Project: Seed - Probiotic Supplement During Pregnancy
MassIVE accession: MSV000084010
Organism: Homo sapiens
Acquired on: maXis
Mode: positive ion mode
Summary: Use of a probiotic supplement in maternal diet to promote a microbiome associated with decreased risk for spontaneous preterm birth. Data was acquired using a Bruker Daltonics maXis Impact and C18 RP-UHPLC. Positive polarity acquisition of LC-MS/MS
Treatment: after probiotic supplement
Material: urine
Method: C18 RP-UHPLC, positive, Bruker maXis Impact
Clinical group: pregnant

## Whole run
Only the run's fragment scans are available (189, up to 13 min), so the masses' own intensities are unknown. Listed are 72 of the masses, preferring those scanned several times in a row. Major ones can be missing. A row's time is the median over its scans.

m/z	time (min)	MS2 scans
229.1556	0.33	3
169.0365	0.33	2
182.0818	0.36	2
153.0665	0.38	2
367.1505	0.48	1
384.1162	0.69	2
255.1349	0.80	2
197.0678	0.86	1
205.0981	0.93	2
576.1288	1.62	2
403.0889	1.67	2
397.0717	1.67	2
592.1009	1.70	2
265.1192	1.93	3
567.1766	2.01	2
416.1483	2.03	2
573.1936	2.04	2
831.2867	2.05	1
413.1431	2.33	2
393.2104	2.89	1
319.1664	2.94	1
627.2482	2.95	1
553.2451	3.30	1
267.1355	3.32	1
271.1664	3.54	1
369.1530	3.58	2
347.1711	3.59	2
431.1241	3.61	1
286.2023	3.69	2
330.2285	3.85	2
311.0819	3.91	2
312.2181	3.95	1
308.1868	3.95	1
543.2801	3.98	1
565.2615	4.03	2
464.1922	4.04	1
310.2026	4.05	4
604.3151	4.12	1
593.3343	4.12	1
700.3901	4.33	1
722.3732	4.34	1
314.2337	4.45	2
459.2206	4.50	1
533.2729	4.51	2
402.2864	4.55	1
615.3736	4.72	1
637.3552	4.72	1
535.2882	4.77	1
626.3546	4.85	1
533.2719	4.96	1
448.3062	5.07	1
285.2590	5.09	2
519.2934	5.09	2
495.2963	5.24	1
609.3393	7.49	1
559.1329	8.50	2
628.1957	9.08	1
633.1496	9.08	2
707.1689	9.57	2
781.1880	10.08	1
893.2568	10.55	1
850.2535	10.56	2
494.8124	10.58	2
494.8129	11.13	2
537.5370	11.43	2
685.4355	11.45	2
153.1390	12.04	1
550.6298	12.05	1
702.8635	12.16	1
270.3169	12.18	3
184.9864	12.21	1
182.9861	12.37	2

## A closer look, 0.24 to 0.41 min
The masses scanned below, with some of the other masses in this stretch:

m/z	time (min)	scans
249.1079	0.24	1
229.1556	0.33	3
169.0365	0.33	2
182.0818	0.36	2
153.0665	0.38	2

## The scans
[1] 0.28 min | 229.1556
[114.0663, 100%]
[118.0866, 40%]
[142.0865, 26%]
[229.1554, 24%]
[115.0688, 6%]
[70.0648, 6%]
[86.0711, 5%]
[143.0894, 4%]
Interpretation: The ion is C11H21N2O3+. This scan alone may not settle the call.

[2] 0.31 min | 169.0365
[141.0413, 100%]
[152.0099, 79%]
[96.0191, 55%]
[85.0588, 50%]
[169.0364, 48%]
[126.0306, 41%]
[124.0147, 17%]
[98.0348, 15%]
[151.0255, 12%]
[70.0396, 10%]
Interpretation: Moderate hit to Uric acid, O=c1[nH]c(=O)c2[nH]c(=O)[nH]c2[nH]1; C5H4N4O3 as [M+H]+. The formula is firmer than the structure. (Imidazopyrimidines).
Peak formulas, by exact mass: 169.0364 = C5H5N4O3+ (precursor); 151.0255 = C5H3N4O2+ (loss of H2O); 141.0413 = C4H5N4O2+ (loss of CO); 126.0306 = C4H4N3O2+ (loss of HNCO); 124.0147 = C4H2N3O2+ (loss of CH3NO); 98.0348 = C3H4N3O+ (loss of C2HNO2); 96.0191 = C3H2N3O+ (loss of C2H3NO2)

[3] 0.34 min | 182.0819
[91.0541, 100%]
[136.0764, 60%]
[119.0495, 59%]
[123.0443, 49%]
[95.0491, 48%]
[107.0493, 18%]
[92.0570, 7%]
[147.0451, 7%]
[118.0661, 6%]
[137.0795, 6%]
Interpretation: C9H11NO3, seen as [M+H]+. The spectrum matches Tyrosine, O=C(O)C(N)Cc1ccc(O)cc1 (MSI level 2). Compound class: Carboxylic acids and derivatives.
Peak formulas, by exact mass: 147.0451 = C9H7O2+ (loss of H2O + NH3); 136.0764 = C8H10NO+ tyrosine immonium; 123.0443 = C7H7O2+ (loss of C2H5NO); 119.0495 = C8H7O+ (loss of CH5NO2); 118.0661 = C8H8N+ (loss of CH2O2 + H2O); 107.0493 = C7H7O+ hydroxybenzyl; 95.0491 = C6H7O+ from *c1ccc(O)cc1; 91.0541 = C7H7+ benzyl/tropylium

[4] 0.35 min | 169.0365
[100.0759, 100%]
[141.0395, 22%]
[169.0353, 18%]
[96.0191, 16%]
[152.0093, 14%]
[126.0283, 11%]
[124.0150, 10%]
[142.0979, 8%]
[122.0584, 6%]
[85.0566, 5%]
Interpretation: The ion is C5H5N4O3+. Some main peaks are unassigned, so the spectrum may be mixed.

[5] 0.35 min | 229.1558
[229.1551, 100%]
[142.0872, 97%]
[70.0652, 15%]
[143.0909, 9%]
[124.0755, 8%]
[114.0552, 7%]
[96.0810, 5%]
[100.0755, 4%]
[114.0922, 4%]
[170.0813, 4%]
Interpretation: Tentatively Tmap, CC(C(=O)N1CCCC1C(=O)[O-])[N+](C)(C)C (C11H21N2O3, [M]+).
Chance of each structure: Tmap, CC(C(=O)N1CCCC1C(=O)[O-])[N+](C)(C)C as [M]+ (68%); C[N+](C)(C)CCC(=O)N1CCCC1C(=O)O as [M]+ (in silico) (3%); none of these (29%)
Peak formulas, by exact mass: 229.1551 = C11H21N2O3+ (precursor); 142.0872 = C7H12NO2+ (loss of C4H9NO); 124.0755 = C7H10NO+ (loss of C4H11NO2); 114.0552 = C5H8NO2+ (loss of C6H13NO); 100.0755 = C5H10NO+ (loss of C6H11NO2); 96.0810 = C6H10N+ (loss of C5H11NO3); 70.0652 = C4H8N+ (loss of C7H13NO3)

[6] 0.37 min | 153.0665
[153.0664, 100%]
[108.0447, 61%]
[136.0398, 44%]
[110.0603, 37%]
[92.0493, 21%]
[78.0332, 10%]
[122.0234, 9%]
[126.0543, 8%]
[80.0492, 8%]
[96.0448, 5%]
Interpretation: N1-Methyl-2-pyridone-5-carboxamide, Cn1cc(C(N)=O)ccc1=O; C7H8N2O2, [M+H]+. No standard was run. Class: Pyridines and derivatives.
Chance of each structure for C7H8N2O2 [M+H]+: N1-Methyl-2-pyridone-5-carboxamide, Cn1cc(C(N)=O)ccc1=O (97%); none of these (3%)
Peak formulas, by exact mass: 153.0664 = C7H9N2O2+ (precursor); 136.0398 = C7H6NO2+ (loss of NH3); 126.0543 = C6H8NO2+ (loss of HCN); 122.0234 = C6H4NO2+ (loss of CH5N); 110.0603 = C6H8NO+ (loss of HNCO); 108.0447 = C6H6NO+ (loss of CH3NO); 96.0448 = C5H6NO+ (loss of C2H3NO); 92.0493 = C6H6N+ (loss of CH3NO2); 80.0492 = C5H6N+ (loss of C2H3NO2); 78.0332 = C5H4N+ (loss of C2H5NO2)

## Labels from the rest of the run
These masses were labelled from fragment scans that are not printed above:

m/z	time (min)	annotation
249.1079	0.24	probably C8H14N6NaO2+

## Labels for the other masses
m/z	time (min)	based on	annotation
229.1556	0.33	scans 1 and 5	tentatively Tmap, C11H21N2O3 [M]+
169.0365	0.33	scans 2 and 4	tentatively Uric acid or an isomer, C5H4N4O3 [M+H]+
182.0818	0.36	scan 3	putatively Tyrosine, C9H11NO3 [M+H]+
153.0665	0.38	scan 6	N1-Methyl-2-pyridone-5-carboxamide, C7H8N2O2 [M+H]+